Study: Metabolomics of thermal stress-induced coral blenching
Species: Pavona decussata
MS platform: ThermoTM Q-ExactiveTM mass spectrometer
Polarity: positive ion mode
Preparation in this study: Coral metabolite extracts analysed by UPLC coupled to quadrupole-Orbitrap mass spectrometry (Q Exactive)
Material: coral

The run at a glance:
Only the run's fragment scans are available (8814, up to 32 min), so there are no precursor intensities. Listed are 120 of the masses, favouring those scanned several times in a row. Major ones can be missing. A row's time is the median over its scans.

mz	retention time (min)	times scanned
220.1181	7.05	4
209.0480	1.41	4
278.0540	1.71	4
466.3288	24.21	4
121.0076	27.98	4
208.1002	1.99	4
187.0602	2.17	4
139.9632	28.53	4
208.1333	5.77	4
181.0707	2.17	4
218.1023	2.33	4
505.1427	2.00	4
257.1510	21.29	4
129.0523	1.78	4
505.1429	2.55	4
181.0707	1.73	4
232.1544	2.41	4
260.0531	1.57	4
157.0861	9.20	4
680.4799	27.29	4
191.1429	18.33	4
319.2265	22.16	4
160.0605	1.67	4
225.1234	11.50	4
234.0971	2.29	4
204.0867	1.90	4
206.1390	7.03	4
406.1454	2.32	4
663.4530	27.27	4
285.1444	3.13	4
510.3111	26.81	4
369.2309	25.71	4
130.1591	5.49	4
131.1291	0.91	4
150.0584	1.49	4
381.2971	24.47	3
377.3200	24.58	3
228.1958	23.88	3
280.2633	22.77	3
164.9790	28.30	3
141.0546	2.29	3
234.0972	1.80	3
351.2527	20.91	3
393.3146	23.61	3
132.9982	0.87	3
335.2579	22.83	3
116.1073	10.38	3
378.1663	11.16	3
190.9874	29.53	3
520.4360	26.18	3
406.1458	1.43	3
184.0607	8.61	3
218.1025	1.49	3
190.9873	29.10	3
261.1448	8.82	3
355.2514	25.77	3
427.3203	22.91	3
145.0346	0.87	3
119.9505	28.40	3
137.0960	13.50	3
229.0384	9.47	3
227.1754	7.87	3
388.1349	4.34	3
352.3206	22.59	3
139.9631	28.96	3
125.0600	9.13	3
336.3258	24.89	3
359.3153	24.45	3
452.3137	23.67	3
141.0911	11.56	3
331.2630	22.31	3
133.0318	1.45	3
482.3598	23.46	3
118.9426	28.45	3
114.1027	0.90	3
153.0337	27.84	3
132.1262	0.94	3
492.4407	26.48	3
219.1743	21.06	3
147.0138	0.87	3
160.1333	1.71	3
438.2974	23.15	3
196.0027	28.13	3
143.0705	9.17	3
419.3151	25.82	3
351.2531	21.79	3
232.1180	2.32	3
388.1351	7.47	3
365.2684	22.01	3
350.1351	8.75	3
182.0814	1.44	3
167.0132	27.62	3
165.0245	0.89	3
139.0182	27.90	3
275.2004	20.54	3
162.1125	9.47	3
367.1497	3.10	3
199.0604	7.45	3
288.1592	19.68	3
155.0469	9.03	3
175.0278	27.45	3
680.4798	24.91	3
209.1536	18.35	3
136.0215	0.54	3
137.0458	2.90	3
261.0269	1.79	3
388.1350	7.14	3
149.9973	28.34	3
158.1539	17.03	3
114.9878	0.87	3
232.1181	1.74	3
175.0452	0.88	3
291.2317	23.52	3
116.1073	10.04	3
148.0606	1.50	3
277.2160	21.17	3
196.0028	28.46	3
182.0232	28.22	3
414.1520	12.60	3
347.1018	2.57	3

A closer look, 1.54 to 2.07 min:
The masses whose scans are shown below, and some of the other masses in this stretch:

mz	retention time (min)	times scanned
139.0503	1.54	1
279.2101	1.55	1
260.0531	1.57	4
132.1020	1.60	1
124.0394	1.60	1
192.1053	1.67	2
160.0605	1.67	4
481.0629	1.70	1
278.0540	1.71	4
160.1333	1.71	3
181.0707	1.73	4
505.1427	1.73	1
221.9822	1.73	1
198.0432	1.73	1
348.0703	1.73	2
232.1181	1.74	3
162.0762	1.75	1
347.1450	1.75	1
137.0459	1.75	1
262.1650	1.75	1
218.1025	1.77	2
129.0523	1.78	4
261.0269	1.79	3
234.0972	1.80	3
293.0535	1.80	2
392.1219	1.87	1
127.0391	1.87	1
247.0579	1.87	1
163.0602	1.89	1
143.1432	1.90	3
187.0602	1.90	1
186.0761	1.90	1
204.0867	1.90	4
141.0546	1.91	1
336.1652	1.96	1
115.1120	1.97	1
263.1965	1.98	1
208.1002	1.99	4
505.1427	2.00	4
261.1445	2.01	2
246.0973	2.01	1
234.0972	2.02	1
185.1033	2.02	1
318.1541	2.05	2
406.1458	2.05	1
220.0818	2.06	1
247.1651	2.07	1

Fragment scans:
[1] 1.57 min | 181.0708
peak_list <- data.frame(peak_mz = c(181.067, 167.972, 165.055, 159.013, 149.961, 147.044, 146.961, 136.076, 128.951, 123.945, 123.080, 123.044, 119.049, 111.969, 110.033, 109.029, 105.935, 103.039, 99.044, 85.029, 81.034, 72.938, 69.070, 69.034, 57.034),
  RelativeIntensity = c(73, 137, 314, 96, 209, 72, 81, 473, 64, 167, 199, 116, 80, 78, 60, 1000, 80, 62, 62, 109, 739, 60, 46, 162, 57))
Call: Likely myo-Inositol, OC1C(O)C(O)C(O)C(O)C1O or a close isomer (C6H12O6, [M+H]+). Likely class: Organooxygen compounds.
Assigned peaks:
57.034 C3H5O+
69.034 C4H5O+
69.070 C5H9+
81.034 C5H5O+
85.029 C4H5O2+
99.044 C5H7O2+
103.039 C4H7O3+ (C2H6O3 lost)
109.029 C6H5O2+

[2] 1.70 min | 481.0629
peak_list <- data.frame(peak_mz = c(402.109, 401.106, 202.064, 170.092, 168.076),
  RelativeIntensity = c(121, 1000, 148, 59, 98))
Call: Mass differences fit SO3 to 401.106. By mass alone: 170.092 C7H12N3O2+. Formula candidates: C16H18N4NaO10S+, score 0.09.

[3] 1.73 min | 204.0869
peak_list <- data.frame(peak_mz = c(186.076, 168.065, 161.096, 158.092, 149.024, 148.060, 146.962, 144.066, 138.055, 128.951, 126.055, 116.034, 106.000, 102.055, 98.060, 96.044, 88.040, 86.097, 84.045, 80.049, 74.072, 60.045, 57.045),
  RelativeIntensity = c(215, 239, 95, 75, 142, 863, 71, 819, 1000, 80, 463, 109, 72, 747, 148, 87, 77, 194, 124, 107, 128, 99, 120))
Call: The ion is C8H14NO5+.
Assigned peaks:
60.045 C2H6NO+
80.049 C5H6N+
84.045 C4H6NO+
86.097 C5H12N+
88.040 C3H6NO2+
96.044 C5H6NO+
98.060 C5H8NO+
102.055 C4H8NO2+
116.034 C4H6NO3+ (C4H8O2 lost)
126.055 C6H8NO2+ (C2H6O3 lost)
138.055 C7H8NO2+
144.066 C6H10NO3+ (C2H4O2 lost)
148.060 C5H10NO4+ (C3H4O lost)
168.065 C8H10NO3+ (2 H2O lost)
186.076 C8H12NO4+ (H2O lost)
Structure candidates, most likely first:
CC(=O)NC1C2OCC(O2)C(O)C1O as [M+H]+ (0.07)
N-acetylglucosamine, CC(=O)NC1C(O)OC(CO)C(O)C1O as [M+H-H2O]+ (0.05)
other (0.88)

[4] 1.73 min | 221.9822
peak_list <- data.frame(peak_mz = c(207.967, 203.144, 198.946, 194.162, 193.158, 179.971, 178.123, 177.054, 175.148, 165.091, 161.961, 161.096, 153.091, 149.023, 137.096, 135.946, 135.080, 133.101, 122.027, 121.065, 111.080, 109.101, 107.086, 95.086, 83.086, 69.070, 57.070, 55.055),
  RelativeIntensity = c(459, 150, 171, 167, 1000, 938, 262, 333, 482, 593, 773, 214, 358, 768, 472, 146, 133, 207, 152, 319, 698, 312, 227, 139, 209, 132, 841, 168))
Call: Mass differences fit C2H2O to 179.971, C2H4O2 to 161.961.

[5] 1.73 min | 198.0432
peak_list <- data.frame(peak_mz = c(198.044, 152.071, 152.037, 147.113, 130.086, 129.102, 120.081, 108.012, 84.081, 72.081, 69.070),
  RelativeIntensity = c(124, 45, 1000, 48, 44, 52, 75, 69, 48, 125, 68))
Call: Ion C5H12NO5S+, likely [M+H]+ of C5H11NO5S; structure open. Likely class: Carboxylic acids and derivatives.
Assigned peaks:
69.070 C5H9+
72.081 C4H10N+
84.081 C5H10N+
108.012 C2H6NO2S+ (C3H6O3 lost)
152.037 C4H10NO3S+ (CH2O2 lost)
198.044 precursor
Structure candidates for C5H11NO5S [M+H]+, most likely first:
Tauropine, CC(NCCS(=O)(=O)O)C(=O)O (0.44)
other (0.56)

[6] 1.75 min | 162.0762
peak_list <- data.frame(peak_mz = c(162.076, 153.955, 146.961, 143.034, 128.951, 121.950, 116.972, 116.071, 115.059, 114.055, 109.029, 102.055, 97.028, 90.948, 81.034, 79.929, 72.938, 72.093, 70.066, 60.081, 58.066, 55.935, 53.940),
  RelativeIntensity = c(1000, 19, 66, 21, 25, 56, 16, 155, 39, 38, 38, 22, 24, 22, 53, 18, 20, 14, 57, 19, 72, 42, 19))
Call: The ion is C6H12NO4+.
Assigned peaks:
58.066 C3H8N+
60.081 C3H10N+
70.066 C4H8N+ (C2H4O4 lost)
81.034 C5H5O+
97.028 C5H5O2+
102.055 C4H8NO2+ (C2H4O2 lost)
109.029 C6H5O2+ (2 H2O + NH3 lost)
114.055 C5H8NO2+ (CH4O2 lost)
116.071 C5H10NO2+ (CH2O2 lost)
162.076 precursor

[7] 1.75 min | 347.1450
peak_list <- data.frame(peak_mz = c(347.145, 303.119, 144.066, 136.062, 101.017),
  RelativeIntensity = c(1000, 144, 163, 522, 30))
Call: Mass differences fit C8H13NO5 to 144.066. By mass alone: 144.066 C6H10NO3+, 136.062 C5H6N5+. Commonly read as 136.062 (protonated adenine), though other structures fit.

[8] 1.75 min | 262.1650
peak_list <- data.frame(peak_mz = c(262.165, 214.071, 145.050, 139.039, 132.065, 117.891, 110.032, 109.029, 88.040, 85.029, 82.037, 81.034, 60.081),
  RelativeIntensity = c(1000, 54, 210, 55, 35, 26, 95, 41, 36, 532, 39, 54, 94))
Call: acylcarnitine; CAR 5:0;O; C12H23NO5; [M+H]+.
Assigned peaks:
60.081 C3H10N+
81.034 C5H5O+
85.029 C4H5O2+
88.040 C3H6NO2+
109.029 C6H5O2+
132.065 C5H10NO3+
139.039 C7H7O3+
145.050 C6H9O4+
262.165 precursor

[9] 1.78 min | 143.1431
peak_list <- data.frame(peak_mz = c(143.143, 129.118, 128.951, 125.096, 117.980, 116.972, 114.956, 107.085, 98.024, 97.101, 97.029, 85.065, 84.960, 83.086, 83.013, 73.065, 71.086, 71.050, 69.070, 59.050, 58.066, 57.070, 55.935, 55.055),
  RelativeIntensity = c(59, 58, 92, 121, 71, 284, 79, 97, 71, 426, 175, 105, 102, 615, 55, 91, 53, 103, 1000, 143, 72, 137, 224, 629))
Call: Ion C9H19O+, likely [M+H]+ of C9H18O; structure open.
Assigned peaks:
55.055 C4H7+ (C5H12O lost)
57.070 C4H9+ (C5H10O lost)
59.050 C3H7O+ (C6H12 lost)
69.070 C5H9+ (C4H10O lost)
71.050 C4H7O+ (C5H12 lost)
71.086 C5H11+ (C4H8O lost)
73.065 C4H9O+ (C5H10 lost)
83.086 C6H11+ (C3H8O lost)
85.065 C5H9O+ (C4H10 lost)
97.101 C7H13+ (C2H6O lost)
143.143 precursor

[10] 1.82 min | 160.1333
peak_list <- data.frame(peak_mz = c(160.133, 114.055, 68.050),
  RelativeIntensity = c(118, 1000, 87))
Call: Best ion formula, uncertain: C8H18NO2+. Some main peaks are unassigned, so the spectrum may be mixed.

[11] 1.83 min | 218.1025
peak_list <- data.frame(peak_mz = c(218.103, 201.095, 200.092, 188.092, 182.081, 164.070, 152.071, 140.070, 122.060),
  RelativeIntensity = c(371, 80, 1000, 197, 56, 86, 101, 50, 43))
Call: Ion C9H16NO5+, likely [M+H]+ of C9H15NO5; structure open.
Assigned peaks:
122.060 C7H8NO+
140.070 C7H10NO2+ (C2H6O3 lost)
152.071 C8H10NO2+
164.070 C9H10NO2+ (3 H2O lost)
182.081 C9H12NO3+ (2 H2O lost)
188.092 C8H14NO4+ (CH2O lost)
200.092 C9H14NO4+ (H2O lost)
218.103 precursor
Structure candidates for C9H15NO5 [M+H]+, most likely first:
COC1=C(NCO)CC(O)(CO)CC1=O (in silico) (0.20)
O=C1CCC2(CO)C(O)C(O)C(O)CN12 (0.05)
other (0.75)

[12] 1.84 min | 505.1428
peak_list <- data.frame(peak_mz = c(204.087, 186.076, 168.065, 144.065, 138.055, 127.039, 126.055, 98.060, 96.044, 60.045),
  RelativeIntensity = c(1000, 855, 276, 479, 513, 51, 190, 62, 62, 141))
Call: The ion is C16H30N2O14P+. Likely class: Organooxygen compounds.
Assigned peaks:
60.045 C2H6NO+
96.044 C5H6NO+
98.060 C5H8NO+
126.055 C6H8NO2+
127.039 C6H7O3+
138.055 C7H8NO2+
144.065 C6H10NO3+
168.065 C8H10NO3+
186.076 C8H12NO4+
204.087 C8H14NO5+

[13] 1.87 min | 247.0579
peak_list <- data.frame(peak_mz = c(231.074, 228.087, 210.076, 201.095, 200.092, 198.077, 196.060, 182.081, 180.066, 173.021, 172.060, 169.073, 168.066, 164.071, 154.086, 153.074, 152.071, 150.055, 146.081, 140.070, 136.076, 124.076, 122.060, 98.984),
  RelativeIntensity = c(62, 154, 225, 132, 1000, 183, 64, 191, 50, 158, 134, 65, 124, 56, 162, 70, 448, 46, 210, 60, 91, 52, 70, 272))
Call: The ion is C6H16O8P+. A better scan would help confirm this.

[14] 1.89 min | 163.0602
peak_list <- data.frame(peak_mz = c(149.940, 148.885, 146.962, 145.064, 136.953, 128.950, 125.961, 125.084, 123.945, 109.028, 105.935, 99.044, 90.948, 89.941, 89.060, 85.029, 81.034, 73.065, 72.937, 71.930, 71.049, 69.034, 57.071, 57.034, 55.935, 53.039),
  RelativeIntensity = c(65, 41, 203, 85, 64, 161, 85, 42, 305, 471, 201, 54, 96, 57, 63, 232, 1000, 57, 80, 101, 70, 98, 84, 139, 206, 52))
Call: The ion is C6H11O5+.
Assigned peaks:
53.039 C4H5+
57.034 C3H5O+
57.071 C4H9+
69.034 C4H5O+ (C2H6O4 lost)
71.049 C4H7O+ (C2H4O4 lost)
73.065 C4H9O+ (C2H2O4 lost)
81.034 C5H5O+
85.029 C4H5O2+ (C2H6O3 lost)
89.060 C4H9O2+ (C2H2O3 lost)
99.044 C5H7O2+ (CH2O2 + H2O lost)
109.028 C6H5O2+ (3 H2O lost)

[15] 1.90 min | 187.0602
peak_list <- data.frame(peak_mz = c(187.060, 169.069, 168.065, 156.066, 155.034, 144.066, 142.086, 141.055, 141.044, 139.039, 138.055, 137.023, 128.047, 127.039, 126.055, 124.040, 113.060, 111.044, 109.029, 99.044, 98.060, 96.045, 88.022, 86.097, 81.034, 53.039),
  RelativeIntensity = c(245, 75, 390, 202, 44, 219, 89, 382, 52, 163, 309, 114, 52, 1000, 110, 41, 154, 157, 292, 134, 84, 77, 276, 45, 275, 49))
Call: Ion C8H11O5+, likely [M+H]+ of C8H10O5; structure open.
Assigned peaks:
53.039 C4H5+
81.034 C5H5O+
99.044 C5H7O2+ (C3H4O3 lost)
109.029 C6H5O2+ (C2H6O3 lost)
111.044 C6H7O2+ (C2H4O3 lost)
113.060 C6H9O2+ (C2H2O3 lost)
127.039 C6H7O3+ (C2H4O2 lost)
137.023 C7H5O3+
139.039 C7H7O3+ (CH4O2 lost)
141.055 C7H9O3+ (CH2O2 lost)
155.034 C7H7O4+ (CH4O lost)
187.060 precursor

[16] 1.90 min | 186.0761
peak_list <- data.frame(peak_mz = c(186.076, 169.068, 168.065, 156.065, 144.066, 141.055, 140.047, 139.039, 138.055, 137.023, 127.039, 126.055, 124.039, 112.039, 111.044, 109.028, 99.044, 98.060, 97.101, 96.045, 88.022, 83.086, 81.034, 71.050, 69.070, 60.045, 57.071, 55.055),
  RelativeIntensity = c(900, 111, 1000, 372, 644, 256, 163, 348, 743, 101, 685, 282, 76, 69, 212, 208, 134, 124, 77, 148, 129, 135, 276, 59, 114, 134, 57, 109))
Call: The ion is C8H12NO4+.
Assigned peaks:
55.055 C4H7+
57.071 C4H9+
60.045 C2H6NO+
69.070 C5H9+
71.050 C4H7O+
81.034 C5H5O+
83.086 C6H11+
96.045 C5H6NO+ (C3H6O3 lost)
98.060 C5H8NO+ (C3H4O3 lost)
99.044 C5H7O2+ (C3H5NO2 lost)
109.028 C6H5O2+ (C2H7NO2 lost)
111.044 C6H7O2+ (C2H5NO2 lost)
112.039 C5H6NO2+ (C3H6O2 lost)
124.039 C6H6NO2+ (C2H6O2 lost)
126.055 C6H8NO2+ (C2H4O2 lost)
127.039 C6H7O3+ (C2H5NO lost)
137.023 C7H5O3+
138.055 C7H8NO2+ (CH4O2 lost)
139.039 C7H7O3+ (CH5NO lost)
140.047 C7H8O3+•
141.055 C7H9O3+ (CH3NO lost)
144.066 C6H10NO3+ (C2H2O lost)
156.065 C7H10NO3+ (CH2O lost)
168.065 C8H10NO3+ (H2O lost)
186.076 precursor

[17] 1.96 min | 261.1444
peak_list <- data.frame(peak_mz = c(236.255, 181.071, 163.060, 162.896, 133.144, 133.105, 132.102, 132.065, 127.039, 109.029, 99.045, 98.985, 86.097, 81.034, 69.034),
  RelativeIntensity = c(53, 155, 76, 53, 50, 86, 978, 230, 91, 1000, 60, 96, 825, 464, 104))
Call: Ion C11H21N2O5+, likely [M+H]+ of C11H20N2O5; structure open. Likely class: Carboxylic acids and derivatives.
Assigned peaks:
69.034 C4H5O+
81.034 C5H5O+
86.097 C5H12N+
99.045 C5H7O2+
109.029 C6H5O2+
127.039 C6H7O3+
132.065 C5H10NO3+
132.102 C6H14NO2+
163.060 C6H11O5+ (C5H10N2 lost)

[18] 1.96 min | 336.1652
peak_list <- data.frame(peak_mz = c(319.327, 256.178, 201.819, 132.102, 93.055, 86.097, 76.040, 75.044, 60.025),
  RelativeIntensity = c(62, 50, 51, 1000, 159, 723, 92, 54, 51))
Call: Best ion formula, uncertain: C14H26NO8+. Another ion of the same compound would help confirm this.
Assigned peaks:
75.044 C3H7O2+
76.040 C2H6NO2+
86.097 C5H12N+
93.055 C3H9O3+
132.102 C6H14NO2+

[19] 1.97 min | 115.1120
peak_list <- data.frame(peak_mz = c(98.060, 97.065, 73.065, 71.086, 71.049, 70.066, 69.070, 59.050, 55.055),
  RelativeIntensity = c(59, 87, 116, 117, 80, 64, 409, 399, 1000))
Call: Ion C7H15O+, likely [M+H]+ of C7H14O; structure open. Likely class: Organooxygen compounds.
Assigned peaks:
55.055 C4H7+ (C3H8O lost)
59.050 C3H7O+ (C4H8 lost)
69.070 C5H9+ (C2H6O lost)
71.049 C4H7O+ (C3H8 lost)
71.086 C5H11+ (C2H4O lost)
73.065 C4H9O+ (C3H6 lost)
Structure candidates for C7H14O [M+H]+, most likely first:
3-Methylhexanal, CCCC(C)CC=O (0.08)
4-methyl-2-hexanone, CCC(C)CC(C)=O (0.08)
Heptanal, CCCCCCC=O (0.07)
5-Methyl-2-hexanone, CC(=O)CCC(C)C (0.06)
heptan-2-one, CCCCCC(C)=O (0.06)
other (0.65)

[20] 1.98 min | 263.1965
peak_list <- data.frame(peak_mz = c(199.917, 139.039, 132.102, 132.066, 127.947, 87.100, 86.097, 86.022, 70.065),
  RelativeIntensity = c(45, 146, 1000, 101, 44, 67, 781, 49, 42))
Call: The ion is C12H27N2O4+. Likely class: Carboxylic acids and derivatives.
Assigned peaks:
70.065 C4H8N+
86.097 C5H12N+
132.066 C5H10NO3+
132.102 C6H14NO2+
139.039 C7H7O3+

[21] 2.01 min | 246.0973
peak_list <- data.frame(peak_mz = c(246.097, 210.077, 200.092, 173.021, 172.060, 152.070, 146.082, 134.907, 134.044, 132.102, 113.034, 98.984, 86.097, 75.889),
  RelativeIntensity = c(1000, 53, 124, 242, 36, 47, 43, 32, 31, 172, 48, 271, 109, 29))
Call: Ion C10H16NO6+, likely [M+H]+ of C10H15NO6; structure open.

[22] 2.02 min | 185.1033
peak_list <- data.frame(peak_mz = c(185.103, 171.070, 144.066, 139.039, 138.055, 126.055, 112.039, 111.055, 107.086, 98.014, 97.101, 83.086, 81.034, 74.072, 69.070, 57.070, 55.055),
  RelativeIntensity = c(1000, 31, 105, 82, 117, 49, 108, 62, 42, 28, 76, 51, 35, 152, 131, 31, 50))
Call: Best ion formula, uncertain: C7H13N4O2+.
Assigned peaks:
55.055 C4H7+
57.070 C4H9+
69.070 C5H9+
81.034 C5H5O+
111.055 C5H7N2O+ (C2H6N2O lost)
112.039 C5H6NO2+ (C2H7N3 lost)
126.055 C6H8NO2+ (CH5N3 lost)
139.039 C5H5N3O2+•
185.103 precursor
Structure candidates for C7H12N4O2 [M+H]+, most likely first:
2-methyl-1-(1-methyl-2,5-dioxopyrrolidin-3-yl)guanidine, CN=C(N)NC1CC(=O)N(C)C1=O (0.19)
other (0.81)

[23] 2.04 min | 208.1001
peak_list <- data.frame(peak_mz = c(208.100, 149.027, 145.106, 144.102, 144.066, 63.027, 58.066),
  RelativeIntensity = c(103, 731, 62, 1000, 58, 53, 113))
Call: Best ion formula, uncertain: C8H18NO3S+.
Assigned peaks:
58.066 C3H8N+
63.027 C2H7S+
144.066 C6H10NO3+
144.102 C7H14NO2+ (CH4OS lost)
149.027 C5H9O3S+ (C3H9N lost)
208.100 precursor
Structure candidates for C8H18NO3S [M]+, most likely first:
CS(=O)CCC(C(=O)O)[N+](C)(C)C (in silico) (0.06)
CSOC(CC(=O)O)C[N+](C)(C)C (in silico) (0.04)
other (0.90)

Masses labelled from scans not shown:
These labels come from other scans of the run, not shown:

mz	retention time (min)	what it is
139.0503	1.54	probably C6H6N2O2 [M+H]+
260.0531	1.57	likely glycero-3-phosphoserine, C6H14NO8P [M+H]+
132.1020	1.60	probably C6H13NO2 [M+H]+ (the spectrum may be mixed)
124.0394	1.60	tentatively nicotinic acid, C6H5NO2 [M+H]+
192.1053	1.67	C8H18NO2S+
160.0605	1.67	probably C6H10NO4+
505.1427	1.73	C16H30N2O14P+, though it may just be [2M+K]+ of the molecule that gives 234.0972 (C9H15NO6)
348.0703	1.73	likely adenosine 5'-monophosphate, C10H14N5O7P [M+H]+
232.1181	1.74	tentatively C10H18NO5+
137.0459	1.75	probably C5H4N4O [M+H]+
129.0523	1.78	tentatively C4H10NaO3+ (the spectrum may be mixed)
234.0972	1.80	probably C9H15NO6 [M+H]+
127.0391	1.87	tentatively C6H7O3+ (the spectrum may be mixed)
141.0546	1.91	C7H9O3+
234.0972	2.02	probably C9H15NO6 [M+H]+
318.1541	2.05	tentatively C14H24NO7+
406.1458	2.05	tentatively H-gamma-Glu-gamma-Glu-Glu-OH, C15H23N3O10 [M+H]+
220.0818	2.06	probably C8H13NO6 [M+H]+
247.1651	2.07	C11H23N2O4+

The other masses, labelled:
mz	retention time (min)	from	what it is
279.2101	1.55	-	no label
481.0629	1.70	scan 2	no label
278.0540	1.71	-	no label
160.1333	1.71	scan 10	tentatively C8H18NO2+ (the spectrum may be mixed)
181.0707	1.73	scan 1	likely myo-Inositol or an isomer, C6H12O6 [M+H]+
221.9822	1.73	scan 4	no label
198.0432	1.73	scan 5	probably C5H11NO5S [M+H]+
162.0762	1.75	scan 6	C6H12NO4+
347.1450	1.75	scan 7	no label
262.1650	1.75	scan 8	CAR 5:0;O, C12H23NO5 [M+H]+
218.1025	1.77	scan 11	probably C9H15NO5 [M+H]+
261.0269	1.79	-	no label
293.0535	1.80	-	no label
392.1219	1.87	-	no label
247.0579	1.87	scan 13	probably C6H16O8P+
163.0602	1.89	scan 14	C6H11O5+
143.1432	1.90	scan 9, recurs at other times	probably C9H18O [M+H]+ (perhaps background, or a peak's tail)
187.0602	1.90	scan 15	probably C8H10O5 [M+H]+
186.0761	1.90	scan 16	C8H12NO4+
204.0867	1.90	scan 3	C8H14NO5+
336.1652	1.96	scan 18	tentatively C14H26NO8+
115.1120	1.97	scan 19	probably C7H14O [M+H]+
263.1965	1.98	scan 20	C12H27N2O4+
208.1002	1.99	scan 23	tentatively C8H18NO3S+
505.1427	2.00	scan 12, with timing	C16H30N2O14P+, though it may just be [2M+K]+ of the molecule that gives 234.0972 (C9H15NO6)
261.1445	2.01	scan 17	probably C11H20N2O5 [M+H]+
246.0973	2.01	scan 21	probably C10H15NO6 [M+H]+
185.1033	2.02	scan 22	tentatively C7H13N4O2+